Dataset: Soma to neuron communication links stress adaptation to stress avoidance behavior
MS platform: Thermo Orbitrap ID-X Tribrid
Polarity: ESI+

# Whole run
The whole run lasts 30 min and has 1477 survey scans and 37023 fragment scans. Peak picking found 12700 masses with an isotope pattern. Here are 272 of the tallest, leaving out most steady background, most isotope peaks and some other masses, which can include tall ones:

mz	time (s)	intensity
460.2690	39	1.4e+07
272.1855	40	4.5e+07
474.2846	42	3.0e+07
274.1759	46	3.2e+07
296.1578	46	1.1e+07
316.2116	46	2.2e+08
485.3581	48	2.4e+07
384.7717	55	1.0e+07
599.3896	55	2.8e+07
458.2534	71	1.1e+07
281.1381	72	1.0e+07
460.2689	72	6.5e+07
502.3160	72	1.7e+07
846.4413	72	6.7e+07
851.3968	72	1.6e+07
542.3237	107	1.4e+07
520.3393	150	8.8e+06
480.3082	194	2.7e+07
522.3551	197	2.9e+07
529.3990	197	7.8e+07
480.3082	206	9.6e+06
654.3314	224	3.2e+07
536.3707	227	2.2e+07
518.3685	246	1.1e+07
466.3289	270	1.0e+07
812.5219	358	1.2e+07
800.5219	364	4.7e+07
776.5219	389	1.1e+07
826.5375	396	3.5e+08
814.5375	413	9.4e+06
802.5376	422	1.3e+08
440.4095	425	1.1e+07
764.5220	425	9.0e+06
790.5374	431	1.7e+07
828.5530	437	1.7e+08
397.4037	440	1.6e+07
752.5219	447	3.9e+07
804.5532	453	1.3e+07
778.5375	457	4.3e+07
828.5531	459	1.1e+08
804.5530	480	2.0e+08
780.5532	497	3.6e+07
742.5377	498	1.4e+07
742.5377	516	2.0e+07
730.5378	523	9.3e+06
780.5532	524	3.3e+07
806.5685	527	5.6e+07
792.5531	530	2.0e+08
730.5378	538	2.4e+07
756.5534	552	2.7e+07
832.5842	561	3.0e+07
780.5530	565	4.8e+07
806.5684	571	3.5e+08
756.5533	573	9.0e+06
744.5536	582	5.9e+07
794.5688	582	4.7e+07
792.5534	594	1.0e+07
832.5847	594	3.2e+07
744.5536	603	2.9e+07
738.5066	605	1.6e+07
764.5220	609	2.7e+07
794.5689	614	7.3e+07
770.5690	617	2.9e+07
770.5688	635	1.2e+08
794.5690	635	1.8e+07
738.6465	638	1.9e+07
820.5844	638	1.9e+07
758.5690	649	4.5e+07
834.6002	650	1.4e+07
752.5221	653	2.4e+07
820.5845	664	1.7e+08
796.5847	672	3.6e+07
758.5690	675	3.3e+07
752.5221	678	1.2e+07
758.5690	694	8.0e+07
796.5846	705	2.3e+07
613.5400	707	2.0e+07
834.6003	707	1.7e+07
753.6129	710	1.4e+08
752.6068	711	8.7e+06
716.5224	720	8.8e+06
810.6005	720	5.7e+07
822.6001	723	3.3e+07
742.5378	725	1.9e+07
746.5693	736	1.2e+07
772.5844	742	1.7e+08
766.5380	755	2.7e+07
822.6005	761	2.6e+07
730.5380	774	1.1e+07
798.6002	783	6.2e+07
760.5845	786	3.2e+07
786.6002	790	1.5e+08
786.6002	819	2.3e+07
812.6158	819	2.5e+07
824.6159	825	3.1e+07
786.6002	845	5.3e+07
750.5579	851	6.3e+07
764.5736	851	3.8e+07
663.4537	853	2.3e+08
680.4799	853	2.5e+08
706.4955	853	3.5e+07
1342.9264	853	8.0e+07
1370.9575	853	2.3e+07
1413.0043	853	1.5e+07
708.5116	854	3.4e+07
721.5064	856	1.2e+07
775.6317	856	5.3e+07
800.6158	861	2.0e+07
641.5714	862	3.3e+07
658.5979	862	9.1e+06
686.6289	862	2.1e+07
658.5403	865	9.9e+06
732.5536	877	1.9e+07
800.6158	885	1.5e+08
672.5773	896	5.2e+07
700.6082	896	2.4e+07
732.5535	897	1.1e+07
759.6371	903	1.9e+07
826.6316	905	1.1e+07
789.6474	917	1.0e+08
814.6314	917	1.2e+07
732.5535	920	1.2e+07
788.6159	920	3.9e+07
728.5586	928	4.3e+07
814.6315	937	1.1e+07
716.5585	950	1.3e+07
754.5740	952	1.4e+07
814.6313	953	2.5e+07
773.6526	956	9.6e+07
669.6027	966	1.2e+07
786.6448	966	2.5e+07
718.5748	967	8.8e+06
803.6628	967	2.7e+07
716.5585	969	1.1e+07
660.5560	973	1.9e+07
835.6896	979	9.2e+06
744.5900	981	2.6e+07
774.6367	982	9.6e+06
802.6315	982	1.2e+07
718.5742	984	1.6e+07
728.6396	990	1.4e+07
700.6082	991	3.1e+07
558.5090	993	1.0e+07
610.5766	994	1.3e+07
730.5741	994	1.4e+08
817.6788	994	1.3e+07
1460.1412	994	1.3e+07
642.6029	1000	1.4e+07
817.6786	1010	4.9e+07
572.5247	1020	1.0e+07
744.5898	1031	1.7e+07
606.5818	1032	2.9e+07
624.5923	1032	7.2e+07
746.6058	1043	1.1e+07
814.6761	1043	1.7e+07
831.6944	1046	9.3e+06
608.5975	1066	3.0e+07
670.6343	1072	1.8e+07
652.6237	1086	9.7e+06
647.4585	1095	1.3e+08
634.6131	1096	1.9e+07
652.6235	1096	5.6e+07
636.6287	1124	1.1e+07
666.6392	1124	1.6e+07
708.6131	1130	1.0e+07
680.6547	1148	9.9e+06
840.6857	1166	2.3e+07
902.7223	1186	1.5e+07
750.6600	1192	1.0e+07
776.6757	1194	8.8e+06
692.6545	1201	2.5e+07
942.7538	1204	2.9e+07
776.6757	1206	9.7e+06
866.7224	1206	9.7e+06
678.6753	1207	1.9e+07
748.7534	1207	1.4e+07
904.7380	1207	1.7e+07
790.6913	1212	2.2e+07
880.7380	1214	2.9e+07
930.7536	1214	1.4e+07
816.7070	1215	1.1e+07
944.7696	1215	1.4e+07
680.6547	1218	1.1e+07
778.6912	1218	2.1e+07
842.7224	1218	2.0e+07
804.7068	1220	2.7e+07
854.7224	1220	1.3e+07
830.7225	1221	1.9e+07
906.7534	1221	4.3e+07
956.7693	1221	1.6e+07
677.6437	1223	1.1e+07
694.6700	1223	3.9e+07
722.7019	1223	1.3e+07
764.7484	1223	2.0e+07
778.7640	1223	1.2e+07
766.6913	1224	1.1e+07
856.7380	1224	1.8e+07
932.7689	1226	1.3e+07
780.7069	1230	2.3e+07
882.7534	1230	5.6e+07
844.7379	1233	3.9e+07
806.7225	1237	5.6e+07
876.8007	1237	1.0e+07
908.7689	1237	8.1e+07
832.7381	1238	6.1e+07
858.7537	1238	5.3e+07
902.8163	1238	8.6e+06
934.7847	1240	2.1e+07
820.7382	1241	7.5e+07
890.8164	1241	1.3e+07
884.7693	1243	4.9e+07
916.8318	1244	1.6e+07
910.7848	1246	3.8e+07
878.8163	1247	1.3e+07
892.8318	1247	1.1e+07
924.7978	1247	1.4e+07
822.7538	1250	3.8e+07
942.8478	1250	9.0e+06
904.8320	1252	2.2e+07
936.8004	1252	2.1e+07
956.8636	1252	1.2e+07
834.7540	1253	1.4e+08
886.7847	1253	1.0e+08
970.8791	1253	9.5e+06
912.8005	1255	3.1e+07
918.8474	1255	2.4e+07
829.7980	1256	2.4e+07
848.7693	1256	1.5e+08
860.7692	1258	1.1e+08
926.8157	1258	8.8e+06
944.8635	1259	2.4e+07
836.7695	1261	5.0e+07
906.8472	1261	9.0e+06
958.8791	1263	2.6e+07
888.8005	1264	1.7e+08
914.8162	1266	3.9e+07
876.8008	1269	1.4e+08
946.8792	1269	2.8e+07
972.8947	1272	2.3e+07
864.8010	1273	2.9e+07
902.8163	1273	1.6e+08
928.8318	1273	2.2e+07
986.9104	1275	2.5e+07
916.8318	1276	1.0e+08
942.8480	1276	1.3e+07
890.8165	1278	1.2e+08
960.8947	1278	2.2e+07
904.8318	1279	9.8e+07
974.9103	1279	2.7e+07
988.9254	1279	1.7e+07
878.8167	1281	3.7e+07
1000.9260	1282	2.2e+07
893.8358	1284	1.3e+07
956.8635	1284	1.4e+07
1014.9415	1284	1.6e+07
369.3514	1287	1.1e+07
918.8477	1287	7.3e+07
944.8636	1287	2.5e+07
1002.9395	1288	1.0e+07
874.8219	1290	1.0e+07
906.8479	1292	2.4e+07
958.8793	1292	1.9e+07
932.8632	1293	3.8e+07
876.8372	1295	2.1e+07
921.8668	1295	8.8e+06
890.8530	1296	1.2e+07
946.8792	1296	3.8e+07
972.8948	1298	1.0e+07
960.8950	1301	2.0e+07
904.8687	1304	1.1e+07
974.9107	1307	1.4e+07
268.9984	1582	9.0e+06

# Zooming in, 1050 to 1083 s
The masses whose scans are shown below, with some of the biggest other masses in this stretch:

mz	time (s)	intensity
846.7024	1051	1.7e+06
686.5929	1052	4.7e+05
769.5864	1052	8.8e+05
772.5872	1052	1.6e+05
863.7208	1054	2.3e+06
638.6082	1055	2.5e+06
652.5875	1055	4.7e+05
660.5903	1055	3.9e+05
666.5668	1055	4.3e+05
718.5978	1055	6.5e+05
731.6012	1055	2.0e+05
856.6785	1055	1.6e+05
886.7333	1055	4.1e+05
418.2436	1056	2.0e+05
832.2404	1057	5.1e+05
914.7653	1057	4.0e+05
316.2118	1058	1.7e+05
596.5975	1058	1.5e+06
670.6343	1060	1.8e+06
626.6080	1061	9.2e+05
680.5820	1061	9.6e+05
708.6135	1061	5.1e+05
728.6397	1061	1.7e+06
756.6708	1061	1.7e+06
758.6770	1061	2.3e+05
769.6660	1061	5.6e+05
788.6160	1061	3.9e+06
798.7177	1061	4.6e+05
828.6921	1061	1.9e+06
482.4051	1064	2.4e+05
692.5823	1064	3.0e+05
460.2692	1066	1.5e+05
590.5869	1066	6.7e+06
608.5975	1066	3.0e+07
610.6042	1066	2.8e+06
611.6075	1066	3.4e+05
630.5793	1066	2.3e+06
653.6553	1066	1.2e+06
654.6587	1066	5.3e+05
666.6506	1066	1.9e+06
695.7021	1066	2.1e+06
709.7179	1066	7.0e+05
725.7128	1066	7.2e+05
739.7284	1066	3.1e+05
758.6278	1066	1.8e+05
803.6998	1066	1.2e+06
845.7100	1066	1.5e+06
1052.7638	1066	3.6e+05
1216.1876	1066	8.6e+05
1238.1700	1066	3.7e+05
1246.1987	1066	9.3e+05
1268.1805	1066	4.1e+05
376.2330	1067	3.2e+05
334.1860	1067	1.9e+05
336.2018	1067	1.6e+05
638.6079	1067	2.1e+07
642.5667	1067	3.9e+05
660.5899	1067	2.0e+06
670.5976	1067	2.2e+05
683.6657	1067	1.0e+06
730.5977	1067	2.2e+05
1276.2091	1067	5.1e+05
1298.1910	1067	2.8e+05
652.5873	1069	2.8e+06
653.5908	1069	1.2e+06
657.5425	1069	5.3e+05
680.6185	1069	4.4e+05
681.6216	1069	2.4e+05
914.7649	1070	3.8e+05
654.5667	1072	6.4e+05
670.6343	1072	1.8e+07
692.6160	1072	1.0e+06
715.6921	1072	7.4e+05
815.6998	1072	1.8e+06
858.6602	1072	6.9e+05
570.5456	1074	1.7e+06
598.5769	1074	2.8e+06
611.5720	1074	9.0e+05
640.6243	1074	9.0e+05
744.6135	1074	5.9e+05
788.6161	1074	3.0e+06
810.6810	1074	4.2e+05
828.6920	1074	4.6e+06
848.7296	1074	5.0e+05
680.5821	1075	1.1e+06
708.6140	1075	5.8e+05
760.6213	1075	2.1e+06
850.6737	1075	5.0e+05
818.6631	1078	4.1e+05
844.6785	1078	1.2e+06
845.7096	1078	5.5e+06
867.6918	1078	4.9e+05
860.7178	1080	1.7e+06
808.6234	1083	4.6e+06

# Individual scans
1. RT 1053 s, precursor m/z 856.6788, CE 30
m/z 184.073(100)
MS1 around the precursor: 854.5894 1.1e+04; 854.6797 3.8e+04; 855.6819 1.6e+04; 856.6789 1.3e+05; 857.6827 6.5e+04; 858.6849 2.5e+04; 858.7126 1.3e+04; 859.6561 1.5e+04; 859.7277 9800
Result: Likely formula C49H94NO8P ([M+H]+, ion C49H95NO8P+). Confidence 0.82. Class: Glycerophospholipids.
Peak assignments: 184.073 = C5H15NO4P+

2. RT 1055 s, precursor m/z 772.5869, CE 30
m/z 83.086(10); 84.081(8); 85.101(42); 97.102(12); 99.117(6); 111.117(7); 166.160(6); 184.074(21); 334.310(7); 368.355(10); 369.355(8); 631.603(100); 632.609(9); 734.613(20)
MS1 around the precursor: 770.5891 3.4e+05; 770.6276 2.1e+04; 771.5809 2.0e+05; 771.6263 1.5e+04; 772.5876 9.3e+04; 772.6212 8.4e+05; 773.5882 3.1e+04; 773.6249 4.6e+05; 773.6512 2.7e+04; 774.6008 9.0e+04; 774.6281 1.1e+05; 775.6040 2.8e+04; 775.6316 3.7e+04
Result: Low-mass fragments fit 111.117 C8H15+, 99.117 C7H15+, 85.101 C6H13+, 84.081 C5H10N+, 83.086 C6H11+. The spectrum may be mixed.

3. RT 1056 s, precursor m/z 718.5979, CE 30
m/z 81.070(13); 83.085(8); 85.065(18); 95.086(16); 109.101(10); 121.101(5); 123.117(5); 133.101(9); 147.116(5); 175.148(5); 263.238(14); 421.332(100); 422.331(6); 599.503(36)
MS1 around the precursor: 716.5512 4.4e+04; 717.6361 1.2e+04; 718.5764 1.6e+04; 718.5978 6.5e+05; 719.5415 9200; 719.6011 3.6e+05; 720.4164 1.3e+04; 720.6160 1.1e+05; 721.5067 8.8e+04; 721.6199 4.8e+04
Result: The ion is C44H80NO6+.

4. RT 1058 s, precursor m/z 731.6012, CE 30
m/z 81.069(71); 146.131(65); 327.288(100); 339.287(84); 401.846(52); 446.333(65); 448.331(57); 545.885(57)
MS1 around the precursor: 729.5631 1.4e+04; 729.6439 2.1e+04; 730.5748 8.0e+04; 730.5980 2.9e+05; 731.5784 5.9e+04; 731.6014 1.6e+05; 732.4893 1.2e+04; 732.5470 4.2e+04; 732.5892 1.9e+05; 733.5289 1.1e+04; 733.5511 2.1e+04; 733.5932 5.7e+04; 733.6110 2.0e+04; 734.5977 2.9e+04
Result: The ion is C45H80NO6+. The selected precursor is its M+1 isotope peak.

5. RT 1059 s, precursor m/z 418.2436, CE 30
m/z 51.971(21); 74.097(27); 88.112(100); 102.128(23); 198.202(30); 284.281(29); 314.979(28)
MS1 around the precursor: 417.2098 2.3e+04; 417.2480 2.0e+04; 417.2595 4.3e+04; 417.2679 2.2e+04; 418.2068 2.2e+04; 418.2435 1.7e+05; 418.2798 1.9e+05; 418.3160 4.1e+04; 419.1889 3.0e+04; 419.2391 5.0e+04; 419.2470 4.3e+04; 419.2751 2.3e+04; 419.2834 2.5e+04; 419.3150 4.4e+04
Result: Low-mass fragments fit 102.128 C6H16N+, 88.112 C5H14N+, 74.097 C4H12N+. The spectrum may be mixed.

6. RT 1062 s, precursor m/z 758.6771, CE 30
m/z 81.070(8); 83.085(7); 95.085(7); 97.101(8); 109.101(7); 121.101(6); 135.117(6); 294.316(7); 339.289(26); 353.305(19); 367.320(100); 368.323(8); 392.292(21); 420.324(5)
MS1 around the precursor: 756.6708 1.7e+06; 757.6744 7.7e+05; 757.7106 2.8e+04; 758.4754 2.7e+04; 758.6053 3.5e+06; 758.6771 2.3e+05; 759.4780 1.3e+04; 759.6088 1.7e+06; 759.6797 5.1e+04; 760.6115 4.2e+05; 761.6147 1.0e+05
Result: Low-mass fragments fit 135.117 C10H15+, 121.101 C9H13+, 109.101 C8H13+, 97.101 C7H13+, 95.085 C7H11+, 83.085 C6H11+, 81.070 C6H9+. The spectrum may be mixed.

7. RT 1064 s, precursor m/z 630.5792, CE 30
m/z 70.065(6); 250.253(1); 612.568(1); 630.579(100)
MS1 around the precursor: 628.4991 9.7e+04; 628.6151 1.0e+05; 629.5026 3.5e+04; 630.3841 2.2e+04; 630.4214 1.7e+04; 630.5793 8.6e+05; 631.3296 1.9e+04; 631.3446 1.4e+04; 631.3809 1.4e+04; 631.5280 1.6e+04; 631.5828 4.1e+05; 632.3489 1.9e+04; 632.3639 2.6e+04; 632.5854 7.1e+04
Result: Lipid Cer 39:1;O2 (C39H77NO3, [M+Na]+); chains and positions are not fixed. This ion alone may not settle the call. Confidence 0.92.
Peak assignments: 70.065 = C4H8N+ | 250.253 = C17H32N+ | 612.568 = C39H75NNaO2+ (H2O lost) | 630.579 = C39H77NNaO3+ (precursor)

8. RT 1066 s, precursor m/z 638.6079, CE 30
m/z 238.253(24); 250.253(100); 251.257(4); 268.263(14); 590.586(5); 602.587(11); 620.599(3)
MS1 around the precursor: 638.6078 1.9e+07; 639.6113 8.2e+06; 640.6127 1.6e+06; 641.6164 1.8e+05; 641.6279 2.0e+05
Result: Likely the lipid Cer 40:1;O3 (C40H79NO4, [M+H]+). Confidence 0.88.
Peak assignments: 238.253 = C16H32N+ | 250.253 = C17H32N+ | 268.263 = C17H34NO+ | 590.586 = C39H76NO2+ (CH4O2 lost) | 602.587 = C40H76NO2+ (2 H2O lost)

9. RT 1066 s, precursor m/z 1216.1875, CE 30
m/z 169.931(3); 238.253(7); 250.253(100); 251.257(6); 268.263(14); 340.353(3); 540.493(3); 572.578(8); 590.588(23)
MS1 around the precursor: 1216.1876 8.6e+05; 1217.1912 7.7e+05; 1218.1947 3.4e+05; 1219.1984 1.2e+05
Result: Best ion formula, uncertain: C78H155N2O6+. Confidence 0.71.
Peak assignments: 238.253 = C16H32N+ | 250.253 = C17H32N+ | 268.263 = C17H34NO+

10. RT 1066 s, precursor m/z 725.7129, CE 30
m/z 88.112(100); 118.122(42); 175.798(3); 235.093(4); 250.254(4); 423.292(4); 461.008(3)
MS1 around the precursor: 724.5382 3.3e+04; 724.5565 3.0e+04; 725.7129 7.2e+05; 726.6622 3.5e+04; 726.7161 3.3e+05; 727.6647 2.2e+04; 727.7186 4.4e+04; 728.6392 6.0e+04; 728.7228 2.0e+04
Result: Low-mass fragments fit 118.122 C6H16NO+, 88.112 C5H14N+. Tentative formulas, best first: C45H93N2O4+, score 0.39.

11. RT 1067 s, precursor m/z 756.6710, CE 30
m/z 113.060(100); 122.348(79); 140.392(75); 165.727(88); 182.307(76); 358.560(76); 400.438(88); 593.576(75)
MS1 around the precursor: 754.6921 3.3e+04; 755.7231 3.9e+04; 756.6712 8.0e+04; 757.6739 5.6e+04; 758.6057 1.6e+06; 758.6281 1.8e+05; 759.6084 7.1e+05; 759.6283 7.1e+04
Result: Best ion formula, uncertain: C45H90NO7+. A better scan would help confirm this. Much of the strong signal is not assigned to this ion.

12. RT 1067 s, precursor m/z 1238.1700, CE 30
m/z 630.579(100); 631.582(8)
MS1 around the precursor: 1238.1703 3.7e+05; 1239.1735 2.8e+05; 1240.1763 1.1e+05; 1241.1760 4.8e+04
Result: Comes out with scan 7, and together they fit one molecule, C39H77NO3, as [M+Na]+ there and [2M+Na]+ here. That would make the ion C78H154N2NaO6+.

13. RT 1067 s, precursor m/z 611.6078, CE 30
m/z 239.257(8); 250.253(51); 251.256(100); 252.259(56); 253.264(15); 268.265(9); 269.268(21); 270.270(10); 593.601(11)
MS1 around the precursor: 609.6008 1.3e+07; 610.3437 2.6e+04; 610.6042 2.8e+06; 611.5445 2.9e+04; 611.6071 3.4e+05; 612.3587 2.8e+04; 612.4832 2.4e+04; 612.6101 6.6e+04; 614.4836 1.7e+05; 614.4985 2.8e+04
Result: Best ion formula, uncertain: C38H79N2O3+. Much of the strong signal is not assigned to this ion.

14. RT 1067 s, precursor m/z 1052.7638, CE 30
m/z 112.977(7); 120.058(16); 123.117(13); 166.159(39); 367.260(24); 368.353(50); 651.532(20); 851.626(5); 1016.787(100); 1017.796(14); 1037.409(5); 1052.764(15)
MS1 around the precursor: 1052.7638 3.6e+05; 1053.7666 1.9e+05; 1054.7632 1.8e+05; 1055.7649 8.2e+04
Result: Mass differences fit HCl to 1016.787. Low-mass fragments fit 123.117 C9H15+.

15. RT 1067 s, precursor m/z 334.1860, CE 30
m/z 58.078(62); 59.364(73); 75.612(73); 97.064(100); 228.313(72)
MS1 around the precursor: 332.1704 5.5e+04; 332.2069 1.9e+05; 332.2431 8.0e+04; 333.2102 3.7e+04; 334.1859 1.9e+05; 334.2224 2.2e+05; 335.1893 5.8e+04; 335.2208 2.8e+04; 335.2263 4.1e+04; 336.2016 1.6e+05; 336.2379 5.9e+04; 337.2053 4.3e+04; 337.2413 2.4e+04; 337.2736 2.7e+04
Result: The ion is C15H28NO7+. A better scan would help confirm this. Much of the strong signal is not assigned to this ion. The spectrum may be mixed.

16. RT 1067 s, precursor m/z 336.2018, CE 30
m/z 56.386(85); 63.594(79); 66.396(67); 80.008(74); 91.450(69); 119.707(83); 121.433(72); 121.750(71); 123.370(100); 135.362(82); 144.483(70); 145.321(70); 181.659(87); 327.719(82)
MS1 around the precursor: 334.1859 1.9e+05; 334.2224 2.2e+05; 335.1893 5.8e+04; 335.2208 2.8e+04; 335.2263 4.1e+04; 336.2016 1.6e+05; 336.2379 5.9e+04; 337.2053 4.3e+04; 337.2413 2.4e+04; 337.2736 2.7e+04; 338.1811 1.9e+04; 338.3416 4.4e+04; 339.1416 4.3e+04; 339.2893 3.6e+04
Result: Best ion formula, uncertain: C15H30NO7+. This ion alone may not settle the call. Much of the strong signal is not assigned to this ion.

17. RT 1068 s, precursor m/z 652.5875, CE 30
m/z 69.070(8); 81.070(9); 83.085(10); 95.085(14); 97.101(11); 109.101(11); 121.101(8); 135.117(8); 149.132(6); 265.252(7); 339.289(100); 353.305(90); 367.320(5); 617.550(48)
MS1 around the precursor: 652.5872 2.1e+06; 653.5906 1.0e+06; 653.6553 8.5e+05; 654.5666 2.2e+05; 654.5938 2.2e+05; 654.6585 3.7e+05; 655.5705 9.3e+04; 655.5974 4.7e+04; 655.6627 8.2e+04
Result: [M+NH4]+ of DG 18:1_19:1, C40H74O5 (rule-based lipid annotation).
Peak assignments: 69.070 = C5H9+ | 81.070 = C6H9+ | 83.085 = C6H11+ | 95.085 = C7H11+ | 97.101 = C7H13+ | 109.101 = C8H13+ | 121.101 = C9H13+ | 135.117 = C10H15+ | 149.132 = C11H17+ | 265.252 = C18H33O+ | 339.289 = C21H39O3+ | 353.305 = C22H41O3+ | 367.320 = C23H43O3+ | 617.550 = C40H73O4+ (H2O + NH3 lost)

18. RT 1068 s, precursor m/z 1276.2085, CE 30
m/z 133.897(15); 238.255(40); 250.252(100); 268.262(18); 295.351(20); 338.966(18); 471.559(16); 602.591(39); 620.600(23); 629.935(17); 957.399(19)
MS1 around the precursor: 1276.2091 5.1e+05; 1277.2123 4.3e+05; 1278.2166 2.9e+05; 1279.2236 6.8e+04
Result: Comes out with scan 8, and the two masses fit one molecule, C40H79NO4, as [M+H]+ there and [2M+H]+ here. That would make the ion C80H159N2O8+.

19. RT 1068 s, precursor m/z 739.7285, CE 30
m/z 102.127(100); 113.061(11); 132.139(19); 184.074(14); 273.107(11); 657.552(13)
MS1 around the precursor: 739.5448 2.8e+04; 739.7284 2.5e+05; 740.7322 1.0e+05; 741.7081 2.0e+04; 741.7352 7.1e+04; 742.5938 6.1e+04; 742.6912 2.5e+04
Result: Low-mass fragments fit 102.127 C6H16N+. Tentative formulas, best first: C46H95N2O4+, score 0.16.

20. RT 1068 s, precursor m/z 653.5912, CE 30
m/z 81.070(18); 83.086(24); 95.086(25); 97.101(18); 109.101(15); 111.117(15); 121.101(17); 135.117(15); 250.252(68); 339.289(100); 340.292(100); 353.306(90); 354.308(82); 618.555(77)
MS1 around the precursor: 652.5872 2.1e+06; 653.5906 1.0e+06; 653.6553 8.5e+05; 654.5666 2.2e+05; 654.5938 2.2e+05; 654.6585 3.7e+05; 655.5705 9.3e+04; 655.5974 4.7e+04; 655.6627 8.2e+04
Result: Best ion formula, uncertain: C40H78NO5+. The selected precursor is its M+1 isotope peak. Confidence 0.70.

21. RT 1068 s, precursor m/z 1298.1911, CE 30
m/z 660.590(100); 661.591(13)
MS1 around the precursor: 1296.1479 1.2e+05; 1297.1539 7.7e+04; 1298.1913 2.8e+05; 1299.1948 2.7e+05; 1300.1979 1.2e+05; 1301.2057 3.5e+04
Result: Comes out with scan 8, and together they fit one molecule, C40H79NO4, as [M+H]+ there and [2M+Na]+ here. So this ion is probably C80H158N2NaO8+.

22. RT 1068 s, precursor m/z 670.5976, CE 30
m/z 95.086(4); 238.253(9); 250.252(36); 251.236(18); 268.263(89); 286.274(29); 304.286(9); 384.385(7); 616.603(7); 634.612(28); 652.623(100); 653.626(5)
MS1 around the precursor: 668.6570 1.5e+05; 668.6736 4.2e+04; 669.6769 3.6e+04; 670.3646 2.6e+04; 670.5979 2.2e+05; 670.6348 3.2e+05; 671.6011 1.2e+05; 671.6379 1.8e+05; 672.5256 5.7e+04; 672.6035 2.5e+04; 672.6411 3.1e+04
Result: Best ion formula, uncertain: C40H80NO6+. This ion alone may not settle the call. Confidence 0.64. The spectrum may be mixed.
Peak assignments: 95.086 = C7H11+ | 238.253 = C16H32N+ | 250.252 = C17H32N+ | 251.236 = C17H31O+ | 268.263 = C17H34NO+ | 286.274 = C17H36NO2+

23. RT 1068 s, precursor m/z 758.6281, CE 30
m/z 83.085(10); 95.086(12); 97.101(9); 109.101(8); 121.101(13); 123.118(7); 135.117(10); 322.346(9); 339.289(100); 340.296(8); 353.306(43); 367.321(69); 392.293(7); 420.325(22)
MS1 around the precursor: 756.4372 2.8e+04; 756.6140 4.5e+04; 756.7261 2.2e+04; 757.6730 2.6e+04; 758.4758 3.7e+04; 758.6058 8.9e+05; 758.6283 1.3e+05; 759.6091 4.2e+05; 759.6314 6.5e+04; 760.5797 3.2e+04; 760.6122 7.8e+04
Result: Low-mass fragments fit 135.117 C10H15+, 121.101 C9H13+, 109.101 C8H13+, 97.101 C7H13+, 95.086 C7H11+, 83.085 C6H11+. The spectrum may be mixed.

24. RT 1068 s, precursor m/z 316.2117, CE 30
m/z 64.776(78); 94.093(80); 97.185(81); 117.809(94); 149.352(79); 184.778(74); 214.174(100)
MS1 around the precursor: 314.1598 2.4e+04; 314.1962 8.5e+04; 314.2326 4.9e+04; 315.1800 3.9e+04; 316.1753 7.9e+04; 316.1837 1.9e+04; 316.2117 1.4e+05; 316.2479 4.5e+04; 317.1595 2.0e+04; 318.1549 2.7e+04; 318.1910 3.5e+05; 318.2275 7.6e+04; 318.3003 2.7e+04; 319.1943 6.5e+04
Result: Best ion formula, uncertain: C16H30NO5+. A better scan would help confirm this. Much of the strong signal is not assigned to this ion. The spectrum may be mixed.

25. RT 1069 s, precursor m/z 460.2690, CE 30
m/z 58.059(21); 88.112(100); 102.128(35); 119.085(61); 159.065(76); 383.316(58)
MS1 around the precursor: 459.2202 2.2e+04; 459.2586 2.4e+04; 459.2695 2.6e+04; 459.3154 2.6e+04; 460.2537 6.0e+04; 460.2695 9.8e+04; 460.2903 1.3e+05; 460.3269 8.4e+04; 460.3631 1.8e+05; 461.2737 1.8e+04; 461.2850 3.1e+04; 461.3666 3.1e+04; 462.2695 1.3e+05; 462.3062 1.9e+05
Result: Tentative formulas, best first: C26H38NO6+, score 0.52. If C26H38NO6+: peaks explained: 159.065 C7H11O4+, 119.085 C9H11+, 102.128 C6H16N+, 88.112 C5H14N+. The spectrum may be mixed.

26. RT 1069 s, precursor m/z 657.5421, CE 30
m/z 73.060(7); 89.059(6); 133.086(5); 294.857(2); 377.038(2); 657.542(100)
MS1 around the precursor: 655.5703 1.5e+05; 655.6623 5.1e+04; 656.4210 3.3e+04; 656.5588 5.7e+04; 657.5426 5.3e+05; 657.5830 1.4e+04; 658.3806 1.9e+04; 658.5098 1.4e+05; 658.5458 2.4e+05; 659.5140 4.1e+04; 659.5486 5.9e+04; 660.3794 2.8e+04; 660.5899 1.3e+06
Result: Comes out with scan 17, and the two masses fit one molecule, C40H74O5, as [M+NH4]+ there and [M+Na]+ here. The ion is then C40H74NaO5+.

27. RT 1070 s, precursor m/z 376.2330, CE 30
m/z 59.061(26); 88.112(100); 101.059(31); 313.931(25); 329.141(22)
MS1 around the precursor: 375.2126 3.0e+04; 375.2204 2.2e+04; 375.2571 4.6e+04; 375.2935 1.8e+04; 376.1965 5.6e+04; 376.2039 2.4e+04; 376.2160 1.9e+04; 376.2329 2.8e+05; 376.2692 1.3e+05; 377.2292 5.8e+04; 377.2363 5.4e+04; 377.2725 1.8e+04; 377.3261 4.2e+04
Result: Best ion formula, uncertain: C18H34NO7+. A better scan would help confirm this. Confidence 0.83.
Peak assignments: 88.112 = C5H14N+ | 101.059 = C5H9O2+

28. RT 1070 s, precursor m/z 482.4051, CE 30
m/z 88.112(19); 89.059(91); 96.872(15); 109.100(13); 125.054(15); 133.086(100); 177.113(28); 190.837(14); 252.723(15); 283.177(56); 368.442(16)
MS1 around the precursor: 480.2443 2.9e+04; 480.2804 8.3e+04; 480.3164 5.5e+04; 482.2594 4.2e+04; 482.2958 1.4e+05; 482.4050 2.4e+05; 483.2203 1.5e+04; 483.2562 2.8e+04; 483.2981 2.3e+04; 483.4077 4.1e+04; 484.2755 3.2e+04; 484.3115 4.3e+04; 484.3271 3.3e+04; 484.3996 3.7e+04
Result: Likely formula C25H52O7 ([M+NH4]+, ion C25H56NO7+). Confidence 0.92. Class: Organooxygen compounds. A better scan would help confirm this.

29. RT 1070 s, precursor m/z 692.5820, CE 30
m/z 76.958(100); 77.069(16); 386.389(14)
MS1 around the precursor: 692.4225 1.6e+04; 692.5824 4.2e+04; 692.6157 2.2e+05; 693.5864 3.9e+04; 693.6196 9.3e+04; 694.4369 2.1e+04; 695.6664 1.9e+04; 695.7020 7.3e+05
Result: The ion is C42H78NO6+. A better scan would help confirm this. The spectrum may be mixed.

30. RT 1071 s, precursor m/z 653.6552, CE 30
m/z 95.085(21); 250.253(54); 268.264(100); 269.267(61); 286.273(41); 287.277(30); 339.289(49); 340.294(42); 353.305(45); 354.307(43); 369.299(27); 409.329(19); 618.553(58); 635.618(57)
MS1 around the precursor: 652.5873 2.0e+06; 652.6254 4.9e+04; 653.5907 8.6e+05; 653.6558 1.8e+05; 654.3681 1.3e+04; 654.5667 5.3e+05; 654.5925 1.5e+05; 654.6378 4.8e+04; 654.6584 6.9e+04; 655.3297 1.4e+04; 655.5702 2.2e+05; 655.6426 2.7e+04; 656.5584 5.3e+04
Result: A weak lead: Cer 41:1;O2, C41H81NO3, [M+NH4]+. Confidence 0.55. The spectrum may be mixed.
Peak assignments: 95.085 = C7H11+ | 250.253 = C17H32N+ | 268.264 = C17H34NO+ | 286.273 = C17H36NO2+ | 339.289 = C21H39O3+ | 353.305 = C22H41O3+

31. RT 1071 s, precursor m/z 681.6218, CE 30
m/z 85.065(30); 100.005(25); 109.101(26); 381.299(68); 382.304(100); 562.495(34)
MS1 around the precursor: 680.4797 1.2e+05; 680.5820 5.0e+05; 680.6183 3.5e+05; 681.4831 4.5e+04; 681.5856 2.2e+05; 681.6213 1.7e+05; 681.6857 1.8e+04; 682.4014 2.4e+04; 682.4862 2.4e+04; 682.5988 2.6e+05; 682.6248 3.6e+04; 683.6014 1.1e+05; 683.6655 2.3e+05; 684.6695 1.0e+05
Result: Best ion formula, uncertain: C42H82NO5+. The selected precursor is its M+1 isotope peak. Confidence 0.75. The spectrum may be mixed.

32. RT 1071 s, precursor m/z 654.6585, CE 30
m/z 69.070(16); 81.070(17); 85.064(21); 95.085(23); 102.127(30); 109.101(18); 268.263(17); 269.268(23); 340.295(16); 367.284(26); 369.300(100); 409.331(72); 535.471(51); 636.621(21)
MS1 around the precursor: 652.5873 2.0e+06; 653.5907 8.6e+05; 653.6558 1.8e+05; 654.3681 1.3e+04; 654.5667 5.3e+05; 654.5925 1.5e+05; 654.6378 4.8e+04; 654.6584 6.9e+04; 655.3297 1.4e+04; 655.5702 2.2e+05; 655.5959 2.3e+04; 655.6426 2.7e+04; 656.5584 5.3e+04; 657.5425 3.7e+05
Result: Best ion formula, uncertain: C41H85N2O3+. The selected precursor is its M+1 isotope peak. The spectrum may be mixed.

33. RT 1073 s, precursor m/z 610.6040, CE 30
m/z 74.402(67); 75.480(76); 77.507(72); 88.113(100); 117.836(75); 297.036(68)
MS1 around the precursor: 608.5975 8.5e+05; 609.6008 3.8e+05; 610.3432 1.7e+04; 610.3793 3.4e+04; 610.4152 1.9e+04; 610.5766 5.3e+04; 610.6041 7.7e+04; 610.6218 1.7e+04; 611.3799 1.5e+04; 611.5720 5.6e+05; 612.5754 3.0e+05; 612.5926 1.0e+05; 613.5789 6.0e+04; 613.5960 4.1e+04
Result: Best ion formula, uncertain: C39H78NO3+. The selected precursor is its M+2 isotope peak. The spectrum may be mixed.

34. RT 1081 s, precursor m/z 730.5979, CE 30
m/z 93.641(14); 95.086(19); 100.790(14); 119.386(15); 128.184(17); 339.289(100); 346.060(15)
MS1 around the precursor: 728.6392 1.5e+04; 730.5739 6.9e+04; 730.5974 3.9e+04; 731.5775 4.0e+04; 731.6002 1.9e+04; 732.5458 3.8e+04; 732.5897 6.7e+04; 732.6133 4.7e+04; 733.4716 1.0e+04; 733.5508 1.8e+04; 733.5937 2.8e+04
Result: Best ion formula, uncertain: C45H80NO6+. The spectrum may be mixed.
Peak assignments: 95.086 = C7H11+ | 339.289 = C21H39O3+

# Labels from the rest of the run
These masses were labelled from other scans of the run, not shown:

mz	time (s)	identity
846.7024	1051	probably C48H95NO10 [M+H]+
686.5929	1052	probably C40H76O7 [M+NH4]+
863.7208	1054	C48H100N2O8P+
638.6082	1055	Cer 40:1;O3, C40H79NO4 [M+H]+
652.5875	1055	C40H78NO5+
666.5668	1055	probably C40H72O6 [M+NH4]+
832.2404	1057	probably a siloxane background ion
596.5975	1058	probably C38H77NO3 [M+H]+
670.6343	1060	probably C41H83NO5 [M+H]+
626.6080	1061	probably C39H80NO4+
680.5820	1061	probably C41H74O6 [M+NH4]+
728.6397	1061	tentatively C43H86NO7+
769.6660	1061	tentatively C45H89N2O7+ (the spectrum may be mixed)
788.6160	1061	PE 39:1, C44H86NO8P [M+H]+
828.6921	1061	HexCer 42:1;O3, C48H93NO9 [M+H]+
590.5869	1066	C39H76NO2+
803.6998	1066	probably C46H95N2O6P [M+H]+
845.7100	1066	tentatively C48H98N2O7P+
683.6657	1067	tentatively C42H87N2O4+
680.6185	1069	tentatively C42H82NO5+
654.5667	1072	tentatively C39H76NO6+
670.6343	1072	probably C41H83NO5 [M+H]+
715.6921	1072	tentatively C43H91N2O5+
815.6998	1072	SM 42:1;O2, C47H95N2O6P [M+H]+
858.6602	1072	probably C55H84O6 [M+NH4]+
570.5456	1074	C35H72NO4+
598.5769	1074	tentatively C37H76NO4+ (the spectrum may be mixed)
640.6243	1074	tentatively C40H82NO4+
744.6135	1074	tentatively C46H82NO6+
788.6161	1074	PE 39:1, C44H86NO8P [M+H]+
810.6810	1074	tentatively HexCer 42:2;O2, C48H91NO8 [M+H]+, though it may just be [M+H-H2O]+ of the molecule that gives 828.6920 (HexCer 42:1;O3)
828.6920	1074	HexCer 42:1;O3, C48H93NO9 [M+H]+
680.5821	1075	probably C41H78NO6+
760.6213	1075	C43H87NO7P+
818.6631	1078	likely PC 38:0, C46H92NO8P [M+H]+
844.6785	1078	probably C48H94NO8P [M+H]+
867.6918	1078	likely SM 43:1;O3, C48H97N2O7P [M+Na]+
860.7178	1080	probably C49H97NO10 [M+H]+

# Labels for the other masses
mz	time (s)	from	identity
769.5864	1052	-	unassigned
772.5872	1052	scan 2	unassigned
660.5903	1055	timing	probably [M+Na]+ of the molecule that gives 638.6082 (Cer 40:1;O3)
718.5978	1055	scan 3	probably C44H80NO6+
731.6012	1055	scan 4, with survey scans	probably an isotope peak of 730.5979
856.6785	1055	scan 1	probably C49H94NO8P [M+H]+
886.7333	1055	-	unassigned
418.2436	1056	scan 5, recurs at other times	unassigned (perhaps background, or a peak's tail)
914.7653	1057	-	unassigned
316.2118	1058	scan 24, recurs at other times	tentatively C16H30NO5+ (the spectrum may be mixed) (perhaps background, or a peak's tail)
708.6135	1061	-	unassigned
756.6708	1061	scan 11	tentatively C45H90NO7+ (the spectrum may be mixed)
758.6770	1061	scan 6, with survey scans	probably an isotope peak of 756.6708
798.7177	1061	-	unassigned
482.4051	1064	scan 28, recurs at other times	probably C25H52O7 [M+NH4]+ (perhaps background, or a peak's tail)
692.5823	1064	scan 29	probably C42H78NO6+ (the spectrum may be mixed)
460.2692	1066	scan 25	unassigned
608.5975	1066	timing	probably [M+H]+ of the molecule that gives 630.5793 (likely Cer 39:1;O2)
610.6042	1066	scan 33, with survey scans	probably an isotope peak of 608.5975
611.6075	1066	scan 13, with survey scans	probably an isotope peak of 608.5975, and not the ion that its scan alone suggests
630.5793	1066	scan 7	likely Cer 39:1;O2, C39H77NO3 [M+Na]+
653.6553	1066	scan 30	tentatively Cer 41:1;O2, C41H81NO3 [M+NH4]+ (the spectrum may be mixed)
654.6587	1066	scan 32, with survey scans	probably an isotope peak of 653.6553
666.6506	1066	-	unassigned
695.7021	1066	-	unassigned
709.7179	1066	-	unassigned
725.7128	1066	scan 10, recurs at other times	unassigned (perhaps background, or a peak's tail)
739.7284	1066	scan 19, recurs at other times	unassigned (perhaps background, or a peak's tail)
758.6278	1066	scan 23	unassigned
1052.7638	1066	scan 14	unassigned
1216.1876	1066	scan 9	tentatively C78H155N2O6+
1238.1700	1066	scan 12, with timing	probably [2M+Na]+ of the molecule that gives 630.5793 (likely Cer 39:1;O2)
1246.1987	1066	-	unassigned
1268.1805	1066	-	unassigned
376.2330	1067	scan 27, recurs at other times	tentatively C18H34NO7+ (perhaps background, or a peak's tail)
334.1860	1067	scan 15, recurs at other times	probably C15H28NO7+ (the spectrum may be mixed) (perhaps background, or a peak's tail)
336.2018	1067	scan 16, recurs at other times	tentatively C15H30NO7+ (the spectrum may be mixed) (perhaps background, or a peak's tail)
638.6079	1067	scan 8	likely Cer 40:1;O3, C40H79NO4 [M+H]+
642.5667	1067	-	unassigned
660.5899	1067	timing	probably [M+Na]+ of the molecule that gives 638.6079 (likely Cer 40:1;O3)
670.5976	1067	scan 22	tentatively C40H80NO6+ (the spectrum may be mixed)
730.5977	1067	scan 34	tentatively C45H80NO6+ (the spectrum may be mixed)
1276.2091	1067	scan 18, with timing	probably [2M+H]+ of the molecule that gives 638.6079 (likely Cer 40:1;O3)
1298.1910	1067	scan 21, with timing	probably [2M+Na]+ of the molecule that gives 638.6079 (likely Cer 40:1;O3)
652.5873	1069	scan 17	DG 18:1_19:1, C40H74O5 [M+NH4]+
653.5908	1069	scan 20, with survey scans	probably an isotope peak of 652.5873
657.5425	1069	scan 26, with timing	probably [M+Na]+ of the molecule that gives 652.5873 (DG 18:1_19:1)
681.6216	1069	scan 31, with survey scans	probably an isotope peak of 680.6185
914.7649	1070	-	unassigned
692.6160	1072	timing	probably [M+Na]+ of the molecule that gives 670.6343 (C41H83NO5)
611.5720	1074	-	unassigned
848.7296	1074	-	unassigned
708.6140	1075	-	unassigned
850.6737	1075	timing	probably [M+Na]+ of the molecule that gives 828.6920 (HexCer 42:1;O3)
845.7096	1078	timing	probably [M+H]+ of the molecule that gives 867.6918 (likely SM 43:1;O3)
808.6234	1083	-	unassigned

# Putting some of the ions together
- At 1055 s, 2 masses probably come from one molecule, Cer 40:1;O3 (C40H79NO4): 638.6082 [M+H]+ and 660.5903 [M+Na]+.
- At 1066 s, 3 masses probably come from one molecule, likely Cer 39:1;O2 (C39H77NO3): 630.5793 [M+Na]+, 608.5975 [M+H]+ and 1238.1700 [2M+Na]+.
- At 1067 s, 4 masses probably come from one molecule, likely Cer 40:1;O3 (C40H79NO4): 638.6079 [M+H]+, 660.5899 [M+Na]+, 1276.2091 [2M+H]+ and 1298.1910 [2M+Na]+.
- At 1069 s, 2 masses probably come from one molecule, DG 18:1_19:1 (C40H74O5): 652.5873 [M+NH4]+ and 657.5425 [M+Na]+.
- At 1072 s, 2 masses probably come from one molecule, C41H83NO5: 670.6343 [M+H]+ and 692.6160 [M+Na]+.
- At 1074 s, 2 masses probably come from one molecule, HexCer 42:1;O3 (C48H93NO9): 828.6920 [M+H]+ and 850.6737 [M+Na]+.
- At 1078 s, 2 masses probably come from one molecule, likely SM 43:1;O3 (C48H97N2O7P): 867.6918 [M+Na]+ and 845.7096 [M+H]+.